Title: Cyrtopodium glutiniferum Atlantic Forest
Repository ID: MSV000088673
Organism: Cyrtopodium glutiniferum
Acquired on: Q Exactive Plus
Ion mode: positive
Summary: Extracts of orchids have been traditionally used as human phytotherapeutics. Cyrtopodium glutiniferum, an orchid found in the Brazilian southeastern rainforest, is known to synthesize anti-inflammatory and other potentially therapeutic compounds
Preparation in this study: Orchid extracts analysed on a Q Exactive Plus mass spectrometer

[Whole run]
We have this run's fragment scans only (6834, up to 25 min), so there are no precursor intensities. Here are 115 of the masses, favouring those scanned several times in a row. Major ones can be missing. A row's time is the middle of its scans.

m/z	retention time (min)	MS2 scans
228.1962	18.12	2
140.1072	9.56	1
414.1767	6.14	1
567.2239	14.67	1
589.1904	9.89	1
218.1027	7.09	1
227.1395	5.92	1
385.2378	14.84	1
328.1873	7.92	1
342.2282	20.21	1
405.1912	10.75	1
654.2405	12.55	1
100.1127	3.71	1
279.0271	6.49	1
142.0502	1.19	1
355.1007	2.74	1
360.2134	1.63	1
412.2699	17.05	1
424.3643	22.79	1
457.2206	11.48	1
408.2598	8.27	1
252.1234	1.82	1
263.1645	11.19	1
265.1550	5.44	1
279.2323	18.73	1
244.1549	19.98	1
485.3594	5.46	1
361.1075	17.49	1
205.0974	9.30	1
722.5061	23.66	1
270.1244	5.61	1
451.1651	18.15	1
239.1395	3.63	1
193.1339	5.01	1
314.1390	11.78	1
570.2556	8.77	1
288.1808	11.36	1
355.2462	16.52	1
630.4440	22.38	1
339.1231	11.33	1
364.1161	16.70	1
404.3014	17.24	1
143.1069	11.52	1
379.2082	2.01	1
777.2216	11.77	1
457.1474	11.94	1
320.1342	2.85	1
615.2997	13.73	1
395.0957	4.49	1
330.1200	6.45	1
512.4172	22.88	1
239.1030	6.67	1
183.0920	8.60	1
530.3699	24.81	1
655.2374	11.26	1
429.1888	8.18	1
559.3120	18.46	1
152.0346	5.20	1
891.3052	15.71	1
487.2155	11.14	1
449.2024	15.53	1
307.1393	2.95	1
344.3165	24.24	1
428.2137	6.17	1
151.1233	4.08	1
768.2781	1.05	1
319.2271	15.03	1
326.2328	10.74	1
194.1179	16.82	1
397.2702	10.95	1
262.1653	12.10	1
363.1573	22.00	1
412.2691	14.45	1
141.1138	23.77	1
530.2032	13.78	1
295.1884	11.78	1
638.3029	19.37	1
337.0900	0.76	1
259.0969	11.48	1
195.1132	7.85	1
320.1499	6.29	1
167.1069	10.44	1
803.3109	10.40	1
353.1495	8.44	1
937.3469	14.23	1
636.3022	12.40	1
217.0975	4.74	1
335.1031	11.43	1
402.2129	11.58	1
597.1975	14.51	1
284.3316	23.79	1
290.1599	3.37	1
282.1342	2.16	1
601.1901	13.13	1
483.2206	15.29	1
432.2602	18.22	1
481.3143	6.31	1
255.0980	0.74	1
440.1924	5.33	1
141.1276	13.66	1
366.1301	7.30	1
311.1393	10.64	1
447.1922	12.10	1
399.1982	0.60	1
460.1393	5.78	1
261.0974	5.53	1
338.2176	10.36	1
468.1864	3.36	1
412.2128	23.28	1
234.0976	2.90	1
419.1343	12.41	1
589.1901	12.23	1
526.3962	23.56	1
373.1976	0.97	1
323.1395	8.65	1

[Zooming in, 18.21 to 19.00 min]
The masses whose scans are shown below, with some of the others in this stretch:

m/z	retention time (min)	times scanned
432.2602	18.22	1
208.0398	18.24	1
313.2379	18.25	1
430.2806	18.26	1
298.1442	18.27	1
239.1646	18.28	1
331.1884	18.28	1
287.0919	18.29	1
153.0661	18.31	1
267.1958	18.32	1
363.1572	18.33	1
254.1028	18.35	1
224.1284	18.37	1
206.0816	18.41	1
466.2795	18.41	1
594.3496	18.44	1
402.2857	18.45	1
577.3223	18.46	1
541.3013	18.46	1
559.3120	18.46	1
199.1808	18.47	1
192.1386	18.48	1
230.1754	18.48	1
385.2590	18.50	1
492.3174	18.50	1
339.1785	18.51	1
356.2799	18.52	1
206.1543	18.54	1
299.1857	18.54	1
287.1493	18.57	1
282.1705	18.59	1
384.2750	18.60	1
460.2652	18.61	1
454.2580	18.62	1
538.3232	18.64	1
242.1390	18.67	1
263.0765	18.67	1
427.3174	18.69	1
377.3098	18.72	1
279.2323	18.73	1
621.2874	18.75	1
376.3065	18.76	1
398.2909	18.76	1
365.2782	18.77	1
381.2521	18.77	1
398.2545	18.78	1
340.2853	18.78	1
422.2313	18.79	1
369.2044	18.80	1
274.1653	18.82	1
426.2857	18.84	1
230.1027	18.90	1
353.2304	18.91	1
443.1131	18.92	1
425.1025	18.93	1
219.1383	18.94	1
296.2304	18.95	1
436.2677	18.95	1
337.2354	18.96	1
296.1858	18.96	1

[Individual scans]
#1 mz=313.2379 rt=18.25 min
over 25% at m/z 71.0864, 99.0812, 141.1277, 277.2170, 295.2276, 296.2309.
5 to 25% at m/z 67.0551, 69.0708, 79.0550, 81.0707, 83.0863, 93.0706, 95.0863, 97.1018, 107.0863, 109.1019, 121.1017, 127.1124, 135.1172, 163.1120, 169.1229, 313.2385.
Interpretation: Fragments: 295.2276 C18H31O3+, 277.2170 C18H29O2+, 99.0812 C6H11O+, 71.0864 C5H11+. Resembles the [M+H]+ spectrum of FA 18:2;O (m/z 297.2424); the precursor differs by +O. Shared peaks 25, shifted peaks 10. That gives C18H32O4 ([M+H]+). The scaffold is a hypothesis.

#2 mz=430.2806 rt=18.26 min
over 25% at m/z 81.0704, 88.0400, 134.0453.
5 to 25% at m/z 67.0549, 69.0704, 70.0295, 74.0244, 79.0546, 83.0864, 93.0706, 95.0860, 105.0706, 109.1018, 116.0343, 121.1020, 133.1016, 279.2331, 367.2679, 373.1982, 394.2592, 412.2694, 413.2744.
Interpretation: Ion C22H40NO7+, likely [M+H]+ of C22H39NO7; structure open. Likely class: Carboxylic acids and derivatives.

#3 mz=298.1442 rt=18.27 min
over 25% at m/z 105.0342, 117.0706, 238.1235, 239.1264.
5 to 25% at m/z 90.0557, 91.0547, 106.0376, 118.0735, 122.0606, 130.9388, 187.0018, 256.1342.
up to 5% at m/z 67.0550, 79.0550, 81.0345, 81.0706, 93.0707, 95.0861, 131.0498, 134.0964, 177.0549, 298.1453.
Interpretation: Ion C18H20NO3+, likely [M+H]+ of C18H19NO3; structure open. Likely class: Benzene and substituted derivatives.
Ranked candidates for C18H19NO3 [M+H]+: 0.22 [(2S)-2-benzamido-3-phenylpropyl] acetate, CC(=O)OCC(Cc1ccccc1)NC(=O)c1ccccc1 (in silico); 0.78 something else

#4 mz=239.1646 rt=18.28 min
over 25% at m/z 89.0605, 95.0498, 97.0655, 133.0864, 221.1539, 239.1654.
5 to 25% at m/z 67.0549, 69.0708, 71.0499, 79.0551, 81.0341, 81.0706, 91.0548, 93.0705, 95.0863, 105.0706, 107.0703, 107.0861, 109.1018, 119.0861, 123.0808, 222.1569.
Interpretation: Ion formula C14H23O3+; adduct and structure open.

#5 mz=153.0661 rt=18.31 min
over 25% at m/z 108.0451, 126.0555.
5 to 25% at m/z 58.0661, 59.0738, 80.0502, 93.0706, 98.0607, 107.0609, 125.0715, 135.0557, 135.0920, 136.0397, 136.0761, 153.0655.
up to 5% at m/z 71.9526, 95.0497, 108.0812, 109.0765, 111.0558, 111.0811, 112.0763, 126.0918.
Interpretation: Ion formula C7H9N2O2+; adduct and structure open.

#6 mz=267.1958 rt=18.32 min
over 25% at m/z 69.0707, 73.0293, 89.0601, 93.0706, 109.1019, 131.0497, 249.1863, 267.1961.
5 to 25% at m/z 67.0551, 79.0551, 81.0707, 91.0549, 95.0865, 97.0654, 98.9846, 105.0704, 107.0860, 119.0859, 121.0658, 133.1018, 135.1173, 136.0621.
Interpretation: Ion formula C16H27O3+; adduct and structure open.

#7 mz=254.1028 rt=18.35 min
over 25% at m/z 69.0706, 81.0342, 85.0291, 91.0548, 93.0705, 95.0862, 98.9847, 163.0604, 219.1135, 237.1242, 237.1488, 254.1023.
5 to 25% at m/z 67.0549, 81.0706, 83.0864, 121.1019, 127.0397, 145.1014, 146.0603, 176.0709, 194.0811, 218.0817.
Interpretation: Best ion formula, uncertain: C12H16NO5+.

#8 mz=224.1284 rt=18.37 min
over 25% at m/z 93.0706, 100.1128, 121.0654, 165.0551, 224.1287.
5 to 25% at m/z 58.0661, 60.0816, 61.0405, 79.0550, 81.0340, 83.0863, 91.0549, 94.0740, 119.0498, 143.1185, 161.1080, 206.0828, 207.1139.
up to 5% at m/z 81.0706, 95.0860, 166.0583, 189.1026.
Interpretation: Ion formula C12H18NO3+; adduct and structure open.
Ranked candidates for C12H18NO3 [M]+: 0.10 tyrosine betaine, C[N+](C)(C)C(Cc1ccc(O)cc1)C(=O)O; 0.05 C[N+](C)(C)CC(OC(=O)O)c1ccccc1 (in silico); 0.85 something else

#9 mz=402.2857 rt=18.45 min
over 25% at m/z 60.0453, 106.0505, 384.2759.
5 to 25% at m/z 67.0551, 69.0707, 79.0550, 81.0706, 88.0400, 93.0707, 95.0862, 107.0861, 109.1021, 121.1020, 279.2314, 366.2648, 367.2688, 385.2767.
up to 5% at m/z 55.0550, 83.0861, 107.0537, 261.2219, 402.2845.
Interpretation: Neutral losses: H2O to 384.2759, 2 H2O to 366.2648. Ion C21H40NO6+, likely [M+H]+ of C21H39NO6; structure open.

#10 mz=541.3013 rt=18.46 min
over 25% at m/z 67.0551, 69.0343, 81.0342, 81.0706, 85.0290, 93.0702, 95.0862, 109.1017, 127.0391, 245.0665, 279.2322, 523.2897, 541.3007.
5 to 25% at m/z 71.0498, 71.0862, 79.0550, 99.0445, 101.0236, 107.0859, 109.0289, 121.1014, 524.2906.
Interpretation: Assigned product ions: 95.0862 C7H11+, 81.0706 C6H9+. Ion formula C28H45O10+; adduct and structure open.

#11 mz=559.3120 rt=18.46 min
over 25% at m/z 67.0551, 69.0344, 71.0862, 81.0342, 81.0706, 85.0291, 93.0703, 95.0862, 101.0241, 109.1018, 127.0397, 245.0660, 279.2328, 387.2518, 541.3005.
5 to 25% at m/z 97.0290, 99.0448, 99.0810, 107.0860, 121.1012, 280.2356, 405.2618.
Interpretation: Assigned ions: 279.2328 C18H31O2+, 81.0706 C6H9+. Ion formula C28H47O11+; adduct and structure open.

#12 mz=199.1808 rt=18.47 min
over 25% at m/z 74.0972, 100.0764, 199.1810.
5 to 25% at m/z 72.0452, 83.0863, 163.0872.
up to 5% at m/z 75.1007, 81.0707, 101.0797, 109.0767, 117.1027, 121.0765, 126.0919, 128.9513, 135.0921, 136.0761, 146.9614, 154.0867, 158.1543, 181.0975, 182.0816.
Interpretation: Ion C11H23N2O+, likely [M+H]+ of C11H22N2O; structure open. Likely class: Organic carbonic acids and derivatives.
Ranked candidates for C11H22N2O [M+H]+: 0.17 3-cyclohexyl-1,1-diethylurea, CCN(CC)C(=O)NC1CCCCC1; 0.05 3-(cyclopentylmethyl)-1,1-diethylurea, CCN(CC)C(=O)NCC1CCCC1; 0.78 something else

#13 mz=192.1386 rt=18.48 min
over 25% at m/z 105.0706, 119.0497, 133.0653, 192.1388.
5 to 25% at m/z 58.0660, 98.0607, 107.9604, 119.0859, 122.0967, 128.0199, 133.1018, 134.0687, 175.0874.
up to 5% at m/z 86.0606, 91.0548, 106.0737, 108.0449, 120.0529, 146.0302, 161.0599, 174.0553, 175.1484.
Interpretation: Ion formula C12H18NO+; adduct and structure open.

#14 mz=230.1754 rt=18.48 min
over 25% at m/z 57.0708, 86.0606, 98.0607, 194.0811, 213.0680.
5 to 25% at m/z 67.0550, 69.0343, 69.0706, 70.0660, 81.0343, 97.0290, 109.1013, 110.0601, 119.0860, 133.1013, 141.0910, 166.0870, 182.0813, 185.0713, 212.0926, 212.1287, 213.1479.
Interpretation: Ion formula C12H24NO3+; adduct and structure open.

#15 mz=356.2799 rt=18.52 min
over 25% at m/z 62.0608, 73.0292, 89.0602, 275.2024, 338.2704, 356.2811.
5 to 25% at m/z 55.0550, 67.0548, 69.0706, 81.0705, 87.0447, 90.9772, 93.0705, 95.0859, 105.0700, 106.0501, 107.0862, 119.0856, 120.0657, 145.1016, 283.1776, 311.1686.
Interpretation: Ion formula C20H38NO4+; adduct and structure open.

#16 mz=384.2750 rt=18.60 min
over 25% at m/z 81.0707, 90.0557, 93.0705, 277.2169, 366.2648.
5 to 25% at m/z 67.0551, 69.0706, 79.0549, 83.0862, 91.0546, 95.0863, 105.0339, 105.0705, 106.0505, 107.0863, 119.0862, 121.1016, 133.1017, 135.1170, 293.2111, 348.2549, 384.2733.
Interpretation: Ion C21H38NO5+, likely [M+H]+ of C21H37NO5; structure open.

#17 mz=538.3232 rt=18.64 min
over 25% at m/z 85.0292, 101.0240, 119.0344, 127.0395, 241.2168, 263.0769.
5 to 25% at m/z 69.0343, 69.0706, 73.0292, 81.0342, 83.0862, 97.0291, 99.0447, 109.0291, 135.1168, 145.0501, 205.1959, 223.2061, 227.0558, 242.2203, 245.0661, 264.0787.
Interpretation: Peaks explained: 241.2168 C15H29O2+, 101.0240 C4H5O3+, 85.0292 C4H5O2+. Ion C25H48NO11+, likely [M+NH4]+ of C25H44O11; structure open.

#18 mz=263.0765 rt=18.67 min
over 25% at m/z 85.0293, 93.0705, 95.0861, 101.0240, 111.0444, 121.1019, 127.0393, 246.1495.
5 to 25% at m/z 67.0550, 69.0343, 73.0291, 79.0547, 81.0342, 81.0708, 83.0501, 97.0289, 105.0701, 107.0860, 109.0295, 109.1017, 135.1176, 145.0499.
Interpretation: Neutral losses: C6H10O5 to 101.0240. Best ion formula, uncertain: C10H15O8+.

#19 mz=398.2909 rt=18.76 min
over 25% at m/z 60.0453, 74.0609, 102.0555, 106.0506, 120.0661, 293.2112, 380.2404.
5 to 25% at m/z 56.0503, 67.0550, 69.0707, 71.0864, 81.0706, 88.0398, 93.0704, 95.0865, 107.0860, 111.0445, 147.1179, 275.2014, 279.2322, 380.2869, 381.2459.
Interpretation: Tentatively the lipid FA 18:1 amide of aspartic acid (C22H39NO5, [M+H]+).

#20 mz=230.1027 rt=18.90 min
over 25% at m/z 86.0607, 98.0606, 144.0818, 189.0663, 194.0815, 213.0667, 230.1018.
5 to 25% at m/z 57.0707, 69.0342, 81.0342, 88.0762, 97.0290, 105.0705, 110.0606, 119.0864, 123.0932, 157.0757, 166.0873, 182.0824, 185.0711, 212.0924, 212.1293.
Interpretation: Neutral losses: H2O to 212.0924, 2 H2O to 194.0815, CH2O2 + H2O to 166.0873, C5H8O4 to 98.0606. Fragments with one fitting formula: 166.0873 C9H12NO2+, 144.0818 C10H10N+, 98.0606 C5H8NO+, 86.0607 C4H8NO+, 69.0342 C4H5O+. No confident formula. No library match.

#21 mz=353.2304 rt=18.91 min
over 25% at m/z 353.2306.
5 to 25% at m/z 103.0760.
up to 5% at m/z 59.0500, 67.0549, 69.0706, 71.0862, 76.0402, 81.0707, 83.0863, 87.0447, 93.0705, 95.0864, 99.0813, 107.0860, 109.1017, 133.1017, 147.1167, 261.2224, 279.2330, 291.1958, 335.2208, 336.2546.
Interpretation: Ion C18H34NaO5+, likely [M+Na]+ of C18H34O5; structure open. Likely class: Fatty Acyls.

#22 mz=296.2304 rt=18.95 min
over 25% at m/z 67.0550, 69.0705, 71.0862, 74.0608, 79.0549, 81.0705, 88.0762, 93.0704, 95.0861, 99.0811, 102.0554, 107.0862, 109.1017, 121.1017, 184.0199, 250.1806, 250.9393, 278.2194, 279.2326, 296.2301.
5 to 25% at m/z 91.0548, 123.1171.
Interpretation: Ion formula C18H31O3+; adduct and structure open. What was isolated is the M+1 isotope of that ion.

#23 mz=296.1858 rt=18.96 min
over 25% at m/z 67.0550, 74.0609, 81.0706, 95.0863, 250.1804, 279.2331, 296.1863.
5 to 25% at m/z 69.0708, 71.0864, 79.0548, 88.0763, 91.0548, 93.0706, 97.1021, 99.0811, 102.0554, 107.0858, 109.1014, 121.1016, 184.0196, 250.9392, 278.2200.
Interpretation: Assigned product ions: 250.1804 C15H24NO2+, 95.0863 C7H11+, 81.0706 C6H9+, 74.0609 C3H8NO+, 71.0864 C5H11+, 67.0550 C5H7+. Ion formula C16H26NO4+; adduct and structure open.

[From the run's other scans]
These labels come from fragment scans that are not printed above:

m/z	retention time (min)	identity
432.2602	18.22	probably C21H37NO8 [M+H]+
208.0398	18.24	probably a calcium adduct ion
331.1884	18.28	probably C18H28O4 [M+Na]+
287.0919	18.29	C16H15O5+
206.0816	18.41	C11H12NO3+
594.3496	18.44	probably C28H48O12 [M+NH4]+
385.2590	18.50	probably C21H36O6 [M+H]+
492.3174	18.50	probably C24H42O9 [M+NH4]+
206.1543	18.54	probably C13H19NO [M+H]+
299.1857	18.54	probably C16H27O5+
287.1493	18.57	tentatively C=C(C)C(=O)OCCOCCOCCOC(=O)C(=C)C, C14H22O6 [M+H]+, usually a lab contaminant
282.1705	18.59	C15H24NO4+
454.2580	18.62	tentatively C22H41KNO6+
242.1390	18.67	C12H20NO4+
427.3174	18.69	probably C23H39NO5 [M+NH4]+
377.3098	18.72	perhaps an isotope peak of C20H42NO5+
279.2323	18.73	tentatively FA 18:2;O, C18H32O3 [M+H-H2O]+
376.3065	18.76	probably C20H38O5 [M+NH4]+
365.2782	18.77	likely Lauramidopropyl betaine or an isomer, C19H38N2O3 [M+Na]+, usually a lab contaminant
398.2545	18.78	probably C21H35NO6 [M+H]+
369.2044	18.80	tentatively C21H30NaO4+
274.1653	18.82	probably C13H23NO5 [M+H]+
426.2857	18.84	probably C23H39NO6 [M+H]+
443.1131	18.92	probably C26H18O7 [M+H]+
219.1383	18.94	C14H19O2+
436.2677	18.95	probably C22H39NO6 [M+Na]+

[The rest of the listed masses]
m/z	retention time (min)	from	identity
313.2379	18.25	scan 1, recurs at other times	probably C18H32O4 [M+H]+ (perhaps background, or a peak's tail)
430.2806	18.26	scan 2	probably C22H39NO7 [M+H]+
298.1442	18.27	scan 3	probably C18H19NO3 [M+H]+
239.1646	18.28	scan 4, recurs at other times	C14H23O3+ (perhaps background, or a peak's tail)
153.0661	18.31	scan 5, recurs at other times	C7H9N2O2+ (perhaps background, or a peak's tail)
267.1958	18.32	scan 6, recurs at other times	C16H27O3+ (perhaps background, or a peak's tail)
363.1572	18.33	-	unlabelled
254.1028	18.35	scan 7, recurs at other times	tentatively C12H16NO5+ (perhaps background, or a peak's tail)
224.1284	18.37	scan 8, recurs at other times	C12H18NO3+ (perhaps background, or a peak's tail)
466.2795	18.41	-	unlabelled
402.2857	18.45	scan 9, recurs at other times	probably C21H39NO6 [M+H]+ (perhaps background, or a peak's tail)
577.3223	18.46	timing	probably [M+H]+ of the molecule that gives 594.3496 (C28H48O12)
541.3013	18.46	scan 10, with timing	probably [M+H-2H2O]+ of the molecule that gives 594.3496 (C28H48O12)
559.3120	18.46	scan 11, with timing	probably [M+H-H2O]+ of the molecule that gives 594.3496 (C28H48O12)
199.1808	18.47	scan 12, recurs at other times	probably C11H22N2O [M+H]+ (perhaps background, or a peak's tail)
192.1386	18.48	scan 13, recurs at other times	C12H18NO+ (perhaps background, or a peak's tail)
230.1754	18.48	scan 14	C12H24NO3+
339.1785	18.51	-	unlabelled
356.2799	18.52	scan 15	C20H38NO4+
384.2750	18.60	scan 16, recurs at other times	probably C21H37NO5 [M+H]+ (perhaps background, or a peak's tail)
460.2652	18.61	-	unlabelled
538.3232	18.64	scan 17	probably C25H44O11 [M+NH4]+
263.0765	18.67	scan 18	tentatively C10H15O8+
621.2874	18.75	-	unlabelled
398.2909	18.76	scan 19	tentatively FA 18:1 amide of aspartic acid, C22H39NO5 [M+H]+
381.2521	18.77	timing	probably [M+K]+ of the molecule that gives 365.2782 (likely Lauramidopropyl betaine or an isomer), usually a lab contaminant
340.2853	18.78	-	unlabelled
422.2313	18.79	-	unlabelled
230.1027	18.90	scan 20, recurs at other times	unlabelled (perhaps background, or a peak's tail)
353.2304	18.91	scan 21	probably C18H34O5 [M+Na]+
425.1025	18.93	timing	probably [M+H-H2O]+ of the molecule that gives 443.1131 (C26H18O7)
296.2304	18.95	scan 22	perhaps an isotope peak of C18H31O3+
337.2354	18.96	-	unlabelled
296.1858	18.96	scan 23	C16H26NO4+

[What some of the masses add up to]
- At 18.44 min, 4 masses probably come from one molecule, C28H48O12: 594.3496 [M+NH4]+, 577.3223 [M+H]+, 559.3120 [M+H-H2O]+ and 541.3013 [M+H-2H2O]+.
- At 18.77 min, 2 masses probably come from one molecule, likely Lauramidopropyl betaine or an isomer (C19H38N2O3), usually a lab contaminant: 365.2782 [M+Na]+ and 381.2521 [M+K]+.
- At 18.92 min, 2 masses probably come from one molecule, C26H18O7: 443.1131 [M+H]+ and 425.1025 [M+H-H2O]+.